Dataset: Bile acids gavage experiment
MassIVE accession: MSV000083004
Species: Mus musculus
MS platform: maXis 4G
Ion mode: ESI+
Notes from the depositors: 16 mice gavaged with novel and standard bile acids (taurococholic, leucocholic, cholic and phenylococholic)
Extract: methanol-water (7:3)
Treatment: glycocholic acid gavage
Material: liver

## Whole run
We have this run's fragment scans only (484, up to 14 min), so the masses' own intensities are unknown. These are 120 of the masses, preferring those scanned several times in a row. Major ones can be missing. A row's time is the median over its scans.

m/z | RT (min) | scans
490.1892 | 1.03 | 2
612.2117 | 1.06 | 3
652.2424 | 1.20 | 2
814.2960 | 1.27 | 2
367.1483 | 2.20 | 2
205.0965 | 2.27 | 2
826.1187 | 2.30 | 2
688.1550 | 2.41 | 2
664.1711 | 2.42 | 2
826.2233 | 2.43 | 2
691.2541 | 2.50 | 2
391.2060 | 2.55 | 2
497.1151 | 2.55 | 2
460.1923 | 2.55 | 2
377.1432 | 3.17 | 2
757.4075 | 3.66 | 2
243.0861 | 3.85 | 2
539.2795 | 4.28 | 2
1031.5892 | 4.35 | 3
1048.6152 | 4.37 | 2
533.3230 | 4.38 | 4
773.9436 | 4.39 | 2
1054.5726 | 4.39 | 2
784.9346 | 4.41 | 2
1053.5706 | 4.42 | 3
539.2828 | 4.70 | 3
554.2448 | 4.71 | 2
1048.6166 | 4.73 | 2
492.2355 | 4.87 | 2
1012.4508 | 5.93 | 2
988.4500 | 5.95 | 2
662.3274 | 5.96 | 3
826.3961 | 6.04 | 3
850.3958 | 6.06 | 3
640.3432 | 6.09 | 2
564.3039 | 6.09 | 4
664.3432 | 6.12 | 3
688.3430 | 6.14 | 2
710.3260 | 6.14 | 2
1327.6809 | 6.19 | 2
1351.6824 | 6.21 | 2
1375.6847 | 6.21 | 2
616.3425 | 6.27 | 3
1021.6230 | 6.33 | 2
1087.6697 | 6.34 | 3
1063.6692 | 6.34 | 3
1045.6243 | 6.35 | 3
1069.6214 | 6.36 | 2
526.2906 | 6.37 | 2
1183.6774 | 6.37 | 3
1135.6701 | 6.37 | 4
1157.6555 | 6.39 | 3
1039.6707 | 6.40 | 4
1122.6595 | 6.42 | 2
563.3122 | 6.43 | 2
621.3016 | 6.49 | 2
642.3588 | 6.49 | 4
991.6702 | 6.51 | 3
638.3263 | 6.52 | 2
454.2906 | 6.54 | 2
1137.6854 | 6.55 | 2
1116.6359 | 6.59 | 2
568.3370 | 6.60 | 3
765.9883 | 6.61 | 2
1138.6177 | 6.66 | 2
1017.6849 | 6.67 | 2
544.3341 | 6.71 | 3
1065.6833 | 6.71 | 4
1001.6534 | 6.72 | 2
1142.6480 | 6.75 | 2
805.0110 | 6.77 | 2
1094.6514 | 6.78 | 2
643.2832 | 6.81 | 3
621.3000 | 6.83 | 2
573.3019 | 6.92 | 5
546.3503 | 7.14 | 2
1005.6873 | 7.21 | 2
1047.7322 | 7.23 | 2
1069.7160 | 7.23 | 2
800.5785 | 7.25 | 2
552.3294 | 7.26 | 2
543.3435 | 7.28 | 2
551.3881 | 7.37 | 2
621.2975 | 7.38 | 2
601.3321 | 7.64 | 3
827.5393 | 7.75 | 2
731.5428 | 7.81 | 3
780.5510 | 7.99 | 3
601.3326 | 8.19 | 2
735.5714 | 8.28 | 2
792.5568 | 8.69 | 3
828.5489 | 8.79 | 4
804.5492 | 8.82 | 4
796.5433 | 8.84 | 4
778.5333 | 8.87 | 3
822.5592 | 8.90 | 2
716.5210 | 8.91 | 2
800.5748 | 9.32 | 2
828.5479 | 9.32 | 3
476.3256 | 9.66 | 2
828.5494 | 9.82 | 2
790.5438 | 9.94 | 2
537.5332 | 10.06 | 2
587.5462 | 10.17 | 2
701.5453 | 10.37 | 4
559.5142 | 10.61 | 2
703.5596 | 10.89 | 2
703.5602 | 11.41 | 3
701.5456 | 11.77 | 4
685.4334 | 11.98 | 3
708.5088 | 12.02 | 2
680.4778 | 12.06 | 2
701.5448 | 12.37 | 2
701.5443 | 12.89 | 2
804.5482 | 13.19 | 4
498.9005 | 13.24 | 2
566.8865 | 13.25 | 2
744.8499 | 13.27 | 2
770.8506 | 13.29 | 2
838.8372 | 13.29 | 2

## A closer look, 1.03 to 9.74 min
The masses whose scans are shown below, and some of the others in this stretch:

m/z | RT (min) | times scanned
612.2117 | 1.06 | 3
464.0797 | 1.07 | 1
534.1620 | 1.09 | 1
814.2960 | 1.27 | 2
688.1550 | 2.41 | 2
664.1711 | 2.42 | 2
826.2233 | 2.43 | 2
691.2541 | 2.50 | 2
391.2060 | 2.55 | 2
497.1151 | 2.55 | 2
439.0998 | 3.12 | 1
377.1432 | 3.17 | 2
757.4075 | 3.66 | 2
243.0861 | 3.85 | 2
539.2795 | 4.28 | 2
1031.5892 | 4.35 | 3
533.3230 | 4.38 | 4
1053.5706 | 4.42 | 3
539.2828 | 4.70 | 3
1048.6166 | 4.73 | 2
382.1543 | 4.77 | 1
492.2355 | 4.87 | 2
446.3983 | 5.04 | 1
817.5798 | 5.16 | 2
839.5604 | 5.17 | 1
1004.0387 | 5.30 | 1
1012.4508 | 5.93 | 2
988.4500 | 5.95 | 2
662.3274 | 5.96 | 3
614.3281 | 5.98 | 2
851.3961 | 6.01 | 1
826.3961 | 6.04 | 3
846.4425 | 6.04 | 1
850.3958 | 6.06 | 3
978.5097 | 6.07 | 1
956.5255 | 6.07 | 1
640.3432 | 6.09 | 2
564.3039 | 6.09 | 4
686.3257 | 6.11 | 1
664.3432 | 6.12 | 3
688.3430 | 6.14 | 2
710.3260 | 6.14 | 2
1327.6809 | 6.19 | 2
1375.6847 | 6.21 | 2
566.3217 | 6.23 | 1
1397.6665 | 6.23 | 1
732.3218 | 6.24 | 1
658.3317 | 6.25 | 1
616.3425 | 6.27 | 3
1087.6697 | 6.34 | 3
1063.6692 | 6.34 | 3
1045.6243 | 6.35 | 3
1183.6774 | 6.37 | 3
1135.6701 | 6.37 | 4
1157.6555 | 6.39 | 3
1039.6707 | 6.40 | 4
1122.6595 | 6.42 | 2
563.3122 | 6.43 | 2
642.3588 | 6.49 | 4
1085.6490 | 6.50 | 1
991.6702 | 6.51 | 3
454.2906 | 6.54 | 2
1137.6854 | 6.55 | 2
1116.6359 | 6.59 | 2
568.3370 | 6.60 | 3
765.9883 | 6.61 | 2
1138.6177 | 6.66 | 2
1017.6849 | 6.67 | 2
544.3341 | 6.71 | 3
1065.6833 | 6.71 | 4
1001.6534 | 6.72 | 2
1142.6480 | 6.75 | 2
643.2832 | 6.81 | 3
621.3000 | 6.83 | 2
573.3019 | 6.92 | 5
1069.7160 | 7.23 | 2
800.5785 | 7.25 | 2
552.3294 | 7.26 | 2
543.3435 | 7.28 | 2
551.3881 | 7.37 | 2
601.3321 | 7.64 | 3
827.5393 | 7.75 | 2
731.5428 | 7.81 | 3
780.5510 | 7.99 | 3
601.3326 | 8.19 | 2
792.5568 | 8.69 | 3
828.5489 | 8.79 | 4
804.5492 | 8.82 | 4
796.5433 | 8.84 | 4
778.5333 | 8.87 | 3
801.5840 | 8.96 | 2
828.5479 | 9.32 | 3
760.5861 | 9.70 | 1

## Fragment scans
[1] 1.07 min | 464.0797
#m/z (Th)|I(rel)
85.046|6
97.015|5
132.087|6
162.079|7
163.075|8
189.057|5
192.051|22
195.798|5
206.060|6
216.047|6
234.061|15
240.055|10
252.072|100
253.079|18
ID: Likely N(6)-(1,2-dicarboxyethyl)-AMP, O=C(O)CC(Nc1ncnc2c1ncn2C1OC(COP(=O)(O)O)C(O)C1O)C(=O)O (C14H18N5O11P, [M+H]+). Likely class: Purine nucleotides.
Annotated peaks: 216.047 C3H10N3O8+; 253.079 C6H13N4O7+
Ranked candidates for C14H18N5O11P [M+H]+: N(6)-(1,2-dicarboxyethyl)-AMP, O=C(O)CC(Nc1ncnc2c1ncn2C1OC(COP(=O)(O)O)C(O)C1O)C(=O)O, p=0.90; other, p=0.10

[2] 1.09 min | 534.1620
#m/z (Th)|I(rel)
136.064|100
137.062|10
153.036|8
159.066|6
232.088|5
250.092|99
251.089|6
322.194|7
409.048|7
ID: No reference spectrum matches. No confident formula.

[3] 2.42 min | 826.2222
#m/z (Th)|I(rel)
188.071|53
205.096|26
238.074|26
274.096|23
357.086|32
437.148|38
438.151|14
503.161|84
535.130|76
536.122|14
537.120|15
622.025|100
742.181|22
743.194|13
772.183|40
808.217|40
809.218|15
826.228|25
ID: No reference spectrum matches. No confident formula. Neutral losses: H2O to 808.217.

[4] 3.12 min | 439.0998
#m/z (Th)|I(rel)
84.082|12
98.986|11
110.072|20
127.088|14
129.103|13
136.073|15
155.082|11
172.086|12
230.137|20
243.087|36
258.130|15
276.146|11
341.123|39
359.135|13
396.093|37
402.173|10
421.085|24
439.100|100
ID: The ion is C17H20N4O8P+.

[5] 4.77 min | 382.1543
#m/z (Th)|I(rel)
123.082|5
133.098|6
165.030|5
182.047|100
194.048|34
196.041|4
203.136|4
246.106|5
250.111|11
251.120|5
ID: Likely CSc1nc(NCC=C(C)C)c2ncn(C3OC(CO)C(O)C3O)c2n1 (C16H23N5O4S, [M+H]+). Likely class: Purine nucleosides.
Annotated peaks: 133.098 C5H13N2O2+; 165.030 C7H5N2O3+; 194.048 C6H12NO4S+; 246.106 C13H16N3S+; 250.111 C10H20NO4S+
Ranked candidates for C16H23N5O4S [M+H]+: CSc1nc(NCC=C(C)C)c2ncn(C3OC(CO)C(O)C3O)c2n1, p=0.71; CSc1nc2c(NCC=C(C)C)ncnc2n1C1OC(CO)C(O)C1O, p=0.04; other, p=0.25

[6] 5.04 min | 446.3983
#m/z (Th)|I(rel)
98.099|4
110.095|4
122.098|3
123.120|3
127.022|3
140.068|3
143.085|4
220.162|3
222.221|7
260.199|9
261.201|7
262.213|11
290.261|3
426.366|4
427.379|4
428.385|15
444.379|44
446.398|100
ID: Ion formula probably C29H52NO2+. This scan alone may not settle the call.

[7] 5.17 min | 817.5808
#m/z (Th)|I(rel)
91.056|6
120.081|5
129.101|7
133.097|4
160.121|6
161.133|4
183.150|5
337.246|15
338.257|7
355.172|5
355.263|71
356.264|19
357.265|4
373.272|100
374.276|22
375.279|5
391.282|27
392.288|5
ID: The ion is C48H81O10+. This scan alone may not settle the call.

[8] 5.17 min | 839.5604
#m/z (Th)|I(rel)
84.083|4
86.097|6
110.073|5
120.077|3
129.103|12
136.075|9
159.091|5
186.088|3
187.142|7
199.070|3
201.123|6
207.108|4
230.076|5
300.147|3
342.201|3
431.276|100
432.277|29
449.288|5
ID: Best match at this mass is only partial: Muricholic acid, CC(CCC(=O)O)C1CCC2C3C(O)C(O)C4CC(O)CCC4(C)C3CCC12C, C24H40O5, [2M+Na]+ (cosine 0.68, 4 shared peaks). No confident formula. Low-mass fragments fit 129.103 C6H13N2O+, 86.097 C5H12N+.

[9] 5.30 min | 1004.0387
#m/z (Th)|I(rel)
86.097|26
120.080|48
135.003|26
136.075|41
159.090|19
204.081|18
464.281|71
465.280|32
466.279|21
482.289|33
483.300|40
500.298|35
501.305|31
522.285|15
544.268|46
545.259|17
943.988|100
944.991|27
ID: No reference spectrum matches. No confident formula. Low-mass fragments fit 86.097 C5H12N+. Often a marker: 86.097 (leucine or isoleucine immonium); isomers are possible.

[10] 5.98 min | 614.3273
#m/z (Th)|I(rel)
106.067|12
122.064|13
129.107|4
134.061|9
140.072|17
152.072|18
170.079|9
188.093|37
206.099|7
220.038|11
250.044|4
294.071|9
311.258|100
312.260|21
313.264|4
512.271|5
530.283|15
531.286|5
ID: Ion formula probably C27H53NO12P+.
Annotated peaks: 220.038 C7H11NO5P+; 311.258 C19H35O3+
Ranked candidates for C27H52NO12P [M+H]+: CCCCCCC=CCCCCCCCC(=O)OCC(O)COP(=O)(O)OCCNCC1(O)OCC(O)C(O)C1O (in silico), p=0.09; CCCCCCC=CCCCCCCCC(=O)OC(CO)COP(=O)(O)OCCNCC1(O)OCC(O)C(O)C1O (in silico), p=0.04; other, p=0.87

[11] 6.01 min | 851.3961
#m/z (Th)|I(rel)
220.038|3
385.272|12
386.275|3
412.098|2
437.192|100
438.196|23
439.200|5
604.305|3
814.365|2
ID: Ion formula probably C48H60NaO12+.

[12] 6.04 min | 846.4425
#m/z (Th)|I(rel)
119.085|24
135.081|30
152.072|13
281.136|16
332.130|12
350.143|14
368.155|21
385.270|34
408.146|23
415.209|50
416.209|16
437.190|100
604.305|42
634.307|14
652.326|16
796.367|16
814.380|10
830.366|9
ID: Ion formula probably C48H64NO12+. This ion alone may not settle the call.
Annotated peaks: 119.085 C9H11+; 135.081 C9H11O+; 152.072 C8H10NO2+; 332.130 C21H18NO3+; 350.143 C14H24NO9+; 368.155 C14H26NO10+; 408.146 C23H22NO6+; 416.209 C23H30NO6+; 437.190 C33H25O+; 604.305 C36H44O8+•; 652.326 C40H46NO7+

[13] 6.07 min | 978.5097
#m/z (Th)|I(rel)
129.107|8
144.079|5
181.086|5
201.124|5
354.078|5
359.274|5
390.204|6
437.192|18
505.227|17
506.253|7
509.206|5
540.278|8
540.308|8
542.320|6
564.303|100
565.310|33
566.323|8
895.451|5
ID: Ion formula probably C44H88KNNaO14P2+. This ion alone may not settle the call.
Annotated peaks: 181.086 C10H13O3+; 359.274 C27H35+

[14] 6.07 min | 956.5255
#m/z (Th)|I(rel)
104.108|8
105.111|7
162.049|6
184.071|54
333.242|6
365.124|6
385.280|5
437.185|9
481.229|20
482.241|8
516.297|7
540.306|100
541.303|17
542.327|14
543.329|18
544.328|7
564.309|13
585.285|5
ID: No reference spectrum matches. No confident formula. Low-mass fragments fit 104.108 C5H14NO+.

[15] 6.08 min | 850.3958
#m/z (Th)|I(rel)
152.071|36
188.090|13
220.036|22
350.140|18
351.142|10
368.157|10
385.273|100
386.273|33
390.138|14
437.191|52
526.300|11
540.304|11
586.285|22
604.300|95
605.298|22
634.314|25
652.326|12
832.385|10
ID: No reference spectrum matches. No confident formula. Low-mass fragments fit 152.071 C8H10NO2+.

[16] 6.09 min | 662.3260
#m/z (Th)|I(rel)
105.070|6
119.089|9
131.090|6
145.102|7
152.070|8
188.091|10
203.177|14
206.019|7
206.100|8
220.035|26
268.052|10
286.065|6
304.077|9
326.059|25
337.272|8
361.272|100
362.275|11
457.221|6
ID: Ion formula probably C29H54NNaO12P+. This ion alone may not settle the call.
Annotated peaks: 105.070 C8H9+; 145.102 C11H13+; 152.070 C8H10NO2+; 188.091 C8H14NO4+; 206.019 C4H10NNaO5P+; 220.035 C5H12NNaO5P+; 337.272 C19H38NaO3+

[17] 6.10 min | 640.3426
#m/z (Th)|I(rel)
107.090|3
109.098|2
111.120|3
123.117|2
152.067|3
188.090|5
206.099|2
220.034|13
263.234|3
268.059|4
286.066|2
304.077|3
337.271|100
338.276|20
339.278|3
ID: The ion is C29H55NO12P+. This scan alone may not settle the call.

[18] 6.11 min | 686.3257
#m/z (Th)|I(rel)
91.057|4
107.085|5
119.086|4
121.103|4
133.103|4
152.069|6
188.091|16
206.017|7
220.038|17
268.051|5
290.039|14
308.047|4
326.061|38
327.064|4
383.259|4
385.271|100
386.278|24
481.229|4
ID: Likely formula C31H54NO12P ([M+Na]+, ion C31H54NNaO12P+). This ion alone may not settle the call.
Annotated peaks: 107.085 C8H11+; 188.091 C8H14NO4+; 290.039 C8H14NNaO7P+; 383.259 C25H35O3+; 386.278 C19H42NNaO3P+

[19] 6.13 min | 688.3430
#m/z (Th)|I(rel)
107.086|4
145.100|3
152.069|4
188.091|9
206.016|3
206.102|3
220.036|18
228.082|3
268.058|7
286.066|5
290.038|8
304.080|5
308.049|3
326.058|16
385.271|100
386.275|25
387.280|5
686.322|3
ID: Ion formula probably C33H55NO12P+.
Annotated peaks: 188.091 C8H14NO4+; 220.036 C7H11NO5P+; 268.058 C8H15NO7P+; 304.080 C8H19NO9P+; 385.271 C18H42O6P+
Ranked candidates for C33H54NO12P [M+H]+: CCC=CCC=CCC=CCC=CCC=CCC=CCCC(=O)OC(CO)COP(=O)(O)OCCNCC1(O)OCC(O)C(O)C1O, p=0.33; CCC=CCC=CCC=CCC=CCC=CCC=CCCC(=O)OCC(O)COP(=O)(O)OCCNCC1(O)OCC(O)C(O)C1O, p=0.14; other, p=0.53

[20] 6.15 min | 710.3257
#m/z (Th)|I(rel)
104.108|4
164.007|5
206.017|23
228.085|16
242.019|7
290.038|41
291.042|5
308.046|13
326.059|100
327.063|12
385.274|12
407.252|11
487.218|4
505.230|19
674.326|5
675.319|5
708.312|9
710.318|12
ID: Likely formula C33H54NO12P ([M+Na]+, ion C33H54NNaO12P+). This ion alone may not settle the call.
Annotated peaks: 104.108 C5H14NO+; 228.085 C8H15NNaO5+; 242.019 C7H10NNaO5P+; 385.274 C25H37O3+

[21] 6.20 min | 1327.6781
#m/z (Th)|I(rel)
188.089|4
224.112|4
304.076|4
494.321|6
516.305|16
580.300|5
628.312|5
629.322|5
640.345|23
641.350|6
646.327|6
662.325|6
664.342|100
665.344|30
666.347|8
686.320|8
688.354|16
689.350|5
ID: Ion formula probably C62H109N2O24P2+. This ion alone may not settle the call. Much of the strong signal is not assigned to this ion.

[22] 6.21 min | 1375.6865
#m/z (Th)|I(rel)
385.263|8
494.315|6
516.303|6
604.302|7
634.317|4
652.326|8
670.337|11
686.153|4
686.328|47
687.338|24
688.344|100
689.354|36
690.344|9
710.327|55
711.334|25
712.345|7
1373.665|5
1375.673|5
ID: Comes out with scan 20, and the two masses fit one molecule, C33H54NO12P, as [M+Na]+ there and [2M+H]+ here. That would make the ion C66H109N2O24P2+.

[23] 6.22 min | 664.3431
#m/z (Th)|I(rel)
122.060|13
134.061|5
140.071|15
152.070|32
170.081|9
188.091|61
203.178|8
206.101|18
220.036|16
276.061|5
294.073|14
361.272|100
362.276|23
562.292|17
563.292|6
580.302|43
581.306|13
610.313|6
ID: Appears at about the same time as scan 18, and together they fit one molecule, C31H54NO12P, as [M+Na]+ there and [M+H]+ here. That would make the ion C31H55NO12P+.
Annotated peaks: 122.060 C7H8NO+; 134.061 C8H8NO+; 140.071 C7H10NO2+; 152.070 C8H10NO2+; 170.081 C8H12NO3+; 188.091 C8H14NO4+; 294.073 C10H17NO7P+; 361.272 C23H37O3+; 562.292 C30H45NO7P+; 580.302 C30H47NO8P+; 610.313 C31H49NO9P+ (3 H2O lost)
Ranked candidates for C31H54NO12P [M+H]+: CCCCCC=CCC=CCC=CCC=CCCCC(=O)OC(CO)COP(=O)(O)OCCNCC1(O)OCC(O)C(O)C1O (in silico), p=0.13; CCCCCC=CCC=CCC=CCC=CCCCC(=O)OCC(O)COP(=O)(O)OCCNCC1(O)OCC(O)C(O)C1O (in silico), p=0.06; other, p=0.81

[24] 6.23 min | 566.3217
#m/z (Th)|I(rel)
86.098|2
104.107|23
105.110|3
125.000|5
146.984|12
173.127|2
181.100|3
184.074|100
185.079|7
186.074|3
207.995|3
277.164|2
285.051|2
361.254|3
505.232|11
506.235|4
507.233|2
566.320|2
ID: Ion formula probably C28H50NNaO7P+. This ion alone may not settle the call.
Annotated peaks: 104.107 C5H14NO+; 146.984 C4H4O4P+; 566.320 C28H50NNaO7P+ (precursor)

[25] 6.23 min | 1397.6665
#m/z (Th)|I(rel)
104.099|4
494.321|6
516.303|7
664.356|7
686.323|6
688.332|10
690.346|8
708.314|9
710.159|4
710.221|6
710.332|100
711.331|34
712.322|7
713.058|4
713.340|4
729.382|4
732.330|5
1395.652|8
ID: Ion formula probably C66H108N2NaO24P2+. This ion alone may not settle the call. Much of the strong signal is not assigned to this ion.

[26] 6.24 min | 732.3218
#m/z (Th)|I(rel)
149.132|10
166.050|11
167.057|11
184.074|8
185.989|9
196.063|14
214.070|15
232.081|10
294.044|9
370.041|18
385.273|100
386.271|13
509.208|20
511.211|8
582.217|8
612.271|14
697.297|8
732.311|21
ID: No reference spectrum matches. No confident formula. Low-mass fragments fit 149.132 C11H17+.

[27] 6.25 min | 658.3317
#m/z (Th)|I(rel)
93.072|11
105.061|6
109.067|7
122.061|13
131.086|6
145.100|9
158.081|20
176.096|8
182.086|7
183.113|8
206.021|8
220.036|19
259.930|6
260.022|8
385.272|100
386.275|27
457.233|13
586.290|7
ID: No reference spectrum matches. No confident formula. Low-mass fragments fit 131.086 C10H11+.

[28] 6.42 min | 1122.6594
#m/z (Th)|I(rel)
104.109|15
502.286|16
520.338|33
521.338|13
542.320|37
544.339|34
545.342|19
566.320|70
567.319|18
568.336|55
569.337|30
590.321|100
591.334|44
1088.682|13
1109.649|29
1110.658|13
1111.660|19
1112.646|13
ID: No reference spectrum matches. No confident formula. Neutral losses: H2S to 1088.682.

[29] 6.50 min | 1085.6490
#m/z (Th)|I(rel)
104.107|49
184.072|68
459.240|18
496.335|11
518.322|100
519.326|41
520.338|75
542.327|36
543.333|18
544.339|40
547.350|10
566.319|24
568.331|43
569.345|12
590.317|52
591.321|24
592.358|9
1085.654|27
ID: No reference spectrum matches. No confident formula. Low-mass fragments fit 104.107 C5H14NO+. Often a marker: 104.107 (choline); isomers are possible.

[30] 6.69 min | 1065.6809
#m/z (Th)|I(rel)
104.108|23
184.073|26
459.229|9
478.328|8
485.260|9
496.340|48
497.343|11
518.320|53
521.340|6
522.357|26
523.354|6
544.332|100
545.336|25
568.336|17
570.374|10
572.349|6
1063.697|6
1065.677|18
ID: The ion is C52H104N2NaO14P2+. This scan alone may not settle the call.

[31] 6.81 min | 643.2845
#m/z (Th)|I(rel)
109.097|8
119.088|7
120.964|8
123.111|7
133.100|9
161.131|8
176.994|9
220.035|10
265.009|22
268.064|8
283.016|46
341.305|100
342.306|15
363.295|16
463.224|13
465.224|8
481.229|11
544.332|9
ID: Tentatively the lipid LPI 20:4 (C29H49O12P, [M+Na]+). This scan alone may not settle the call.
Annotated peaks: 133.100 C10H13+; 341.305 C21H41O3+; 463.224 C23H37NaO6P+

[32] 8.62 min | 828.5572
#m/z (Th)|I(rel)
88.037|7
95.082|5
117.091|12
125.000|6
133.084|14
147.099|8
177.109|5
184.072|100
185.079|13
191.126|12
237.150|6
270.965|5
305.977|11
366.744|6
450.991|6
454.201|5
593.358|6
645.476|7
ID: Ion formula probably C41H83NO13P+. Likely class: Glycerophospholipids.
Annotated peaks: 117.091 C6H13O2+; 125.000 C2H6O4P+; 645.476 C39H65O7+

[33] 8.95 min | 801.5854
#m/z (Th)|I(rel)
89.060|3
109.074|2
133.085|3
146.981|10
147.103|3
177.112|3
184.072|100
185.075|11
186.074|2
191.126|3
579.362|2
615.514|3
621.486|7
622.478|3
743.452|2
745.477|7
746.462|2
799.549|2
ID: Ion formula probably C47H82N2O6P+.

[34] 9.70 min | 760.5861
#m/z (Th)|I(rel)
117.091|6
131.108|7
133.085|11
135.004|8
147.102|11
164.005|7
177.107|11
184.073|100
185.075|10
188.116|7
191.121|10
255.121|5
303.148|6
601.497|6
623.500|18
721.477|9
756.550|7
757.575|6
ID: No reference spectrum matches. No confident formula. Low-mass fragments fit 147.102 C7H15O3+, 117.091 C6H13O2+.

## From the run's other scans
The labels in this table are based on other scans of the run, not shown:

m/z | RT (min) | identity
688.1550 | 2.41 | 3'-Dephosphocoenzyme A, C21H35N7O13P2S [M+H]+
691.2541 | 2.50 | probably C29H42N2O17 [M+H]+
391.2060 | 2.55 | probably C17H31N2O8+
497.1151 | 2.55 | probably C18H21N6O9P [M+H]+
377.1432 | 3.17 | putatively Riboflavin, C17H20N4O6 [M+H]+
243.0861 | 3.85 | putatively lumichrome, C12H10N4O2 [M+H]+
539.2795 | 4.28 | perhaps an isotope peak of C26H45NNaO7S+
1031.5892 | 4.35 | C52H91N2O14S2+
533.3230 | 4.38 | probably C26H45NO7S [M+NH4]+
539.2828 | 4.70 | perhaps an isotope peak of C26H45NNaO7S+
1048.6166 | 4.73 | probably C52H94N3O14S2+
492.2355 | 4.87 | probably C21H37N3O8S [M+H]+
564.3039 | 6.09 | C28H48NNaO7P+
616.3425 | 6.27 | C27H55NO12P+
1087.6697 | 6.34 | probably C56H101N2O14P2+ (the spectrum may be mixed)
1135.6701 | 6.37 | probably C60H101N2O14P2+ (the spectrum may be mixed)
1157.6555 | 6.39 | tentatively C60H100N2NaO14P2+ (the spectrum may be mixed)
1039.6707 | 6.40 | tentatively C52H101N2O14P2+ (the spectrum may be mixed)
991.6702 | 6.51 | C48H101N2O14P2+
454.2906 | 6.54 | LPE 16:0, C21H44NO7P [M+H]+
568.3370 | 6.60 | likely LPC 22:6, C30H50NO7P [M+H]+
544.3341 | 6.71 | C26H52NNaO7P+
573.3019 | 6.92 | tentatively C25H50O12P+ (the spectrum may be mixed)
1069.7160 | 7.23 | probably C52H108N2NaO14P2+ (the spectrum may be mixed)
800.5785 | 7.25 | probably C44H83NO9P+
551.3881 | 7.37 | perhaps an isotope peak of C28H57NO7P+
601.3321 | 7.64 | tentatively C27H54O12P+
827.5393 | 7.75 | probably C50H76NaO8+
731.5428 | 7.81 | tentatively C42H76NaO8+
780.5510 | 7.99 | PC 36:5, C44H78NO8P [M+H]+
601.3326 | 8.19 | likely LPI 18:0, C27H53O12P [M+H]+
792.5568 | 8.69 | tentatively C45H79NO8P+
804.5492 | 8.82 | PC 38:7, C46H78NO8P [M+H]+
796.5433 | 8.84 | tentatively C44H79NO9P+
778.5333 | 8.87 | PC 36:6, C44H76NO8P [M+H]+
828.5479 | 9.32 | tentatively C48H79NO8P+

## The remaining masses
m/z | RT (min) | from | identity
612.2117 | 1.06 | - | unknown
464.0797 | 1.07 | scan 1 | likely N(6)-(1,2-dicarboxyethyl)-AMP, C14H18N5O11P [M+H]+
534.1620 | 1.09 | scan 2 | unknown
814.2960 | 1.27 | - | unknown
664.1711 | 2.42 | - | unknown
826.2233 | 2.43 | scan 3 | unknown
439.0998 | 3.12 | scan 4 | probably C17H20N4O8P+
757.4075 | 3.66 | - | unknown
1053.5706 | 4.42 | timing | probably [2M+Na]+ of the molecule that gives 533.3230 (C26H45NO7S)
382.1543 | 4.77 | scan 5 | likely CSc1nc(NCC=C(C)C)c2ncn(C3OC(CO)C(O)C3O)c2n1, C16H23N5O4S [M+H]+
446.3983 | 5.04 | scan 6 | tentatively C29H52NO2+
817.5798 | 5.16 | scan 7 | probably C48H81O10+
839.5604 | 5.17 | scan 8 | unknown
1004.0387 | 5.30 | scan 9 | unknown
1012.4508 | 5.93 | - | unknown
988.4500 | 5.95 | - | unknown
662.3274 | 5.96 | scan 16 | tentatively C29H54NNaO12P+
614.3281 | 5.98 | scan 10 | tentatively C27H53NO12P+
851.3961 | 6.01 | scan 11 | tentatively C48H60NaO12+
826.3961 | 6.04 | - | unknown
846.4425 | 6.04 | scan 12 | tentatively C48H64NO12+
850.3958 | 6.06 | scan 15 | unknown
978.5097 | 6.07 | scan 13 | tentatively C44H88KNNaO14P2+
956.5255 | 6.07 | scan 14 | unknown
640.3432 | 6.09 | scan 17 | probably C29H55NO12P+
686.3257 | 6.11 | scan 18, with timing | probably [M+Na]+ of the molecule that gives 664.3432 (C31H54NO12P)
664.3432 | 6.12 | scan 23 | probably C31H54NO12P [M+H]+
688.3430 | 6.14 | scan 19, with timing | probably [M+H]+ of the molecule that gives 710.3260 (C33H54NO12P)
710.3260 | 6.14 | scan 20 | probably C33H54NO12P [M+Na]+
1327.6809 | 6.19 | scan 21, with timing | probably [2M+H]+ of the molecule that gives 664.3432 (C31H54NO12P)
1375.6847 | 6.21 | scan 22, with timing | probably [2M+H]+ of the molecule that gives 710.3260 (C33H54NO12P)
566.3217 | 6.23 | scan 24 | tentatively C28H50NNaO7P+
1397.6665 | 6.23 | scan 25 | tentatively C66H108N2NaO24P2+ (the spectrum may be mixed)
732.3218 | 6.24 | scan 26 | unknown
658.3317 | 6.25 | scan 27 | unknown
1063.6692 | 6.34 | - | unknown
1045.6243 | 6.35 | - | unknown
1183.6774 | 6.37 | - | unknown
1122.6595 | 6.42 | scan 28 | unknown
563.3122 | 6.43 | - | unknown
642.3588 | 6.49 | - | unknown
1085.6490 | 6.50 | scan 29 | unknown
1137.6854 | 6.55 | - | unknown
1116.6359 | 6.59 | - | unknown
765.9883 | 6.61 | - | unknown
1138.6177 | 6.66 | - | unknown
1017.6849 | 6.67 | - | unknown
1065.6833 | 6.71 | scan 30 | probably C52H104N2NaO14P2+
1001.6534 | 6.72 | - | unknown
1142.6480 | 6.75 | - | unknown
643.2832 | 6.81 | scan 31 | tentatively LPI 20:4, C29H49O12P [M+Na]+
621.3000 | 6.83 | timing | probably [M+H]+ of the molecule that gives 643.2832 (tentatively LPI 20:4)
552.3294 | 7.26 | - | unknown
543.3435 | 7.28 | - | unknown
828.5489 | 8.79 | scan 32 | tentatively C41H83NO13P+
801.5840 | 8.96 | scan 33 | tentatively C47H82N2O6P+
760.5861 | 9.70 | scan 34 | unknown

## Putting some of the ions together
- At 4.38 min, 2 masses probably come from one molecule, C26H45NO7S: 533.3230 [M+NH4]+ and 1053.5706 [2M+Na]+.
- At 6.12 min, 3 masses probably come from one molecule, C31H54NO12P: 664.3432 [M+H]+, 686.3257 [M+Na]+ and 1327.6809 [2M+H]+.
- At 6.14 min, 3 masses probably come from one molecule, C33H54NO12P: 710.3260 [M+Na]+, 688.3430 [M+H]+ and 1375.6847 [2M+H]+.
- At 6.81 min, 2 masses probably come from one molecule, tentatively LPI 20:4 (C29H49O12P): 643.2832 [M+Na]+ and 621.3000 [M+H]+.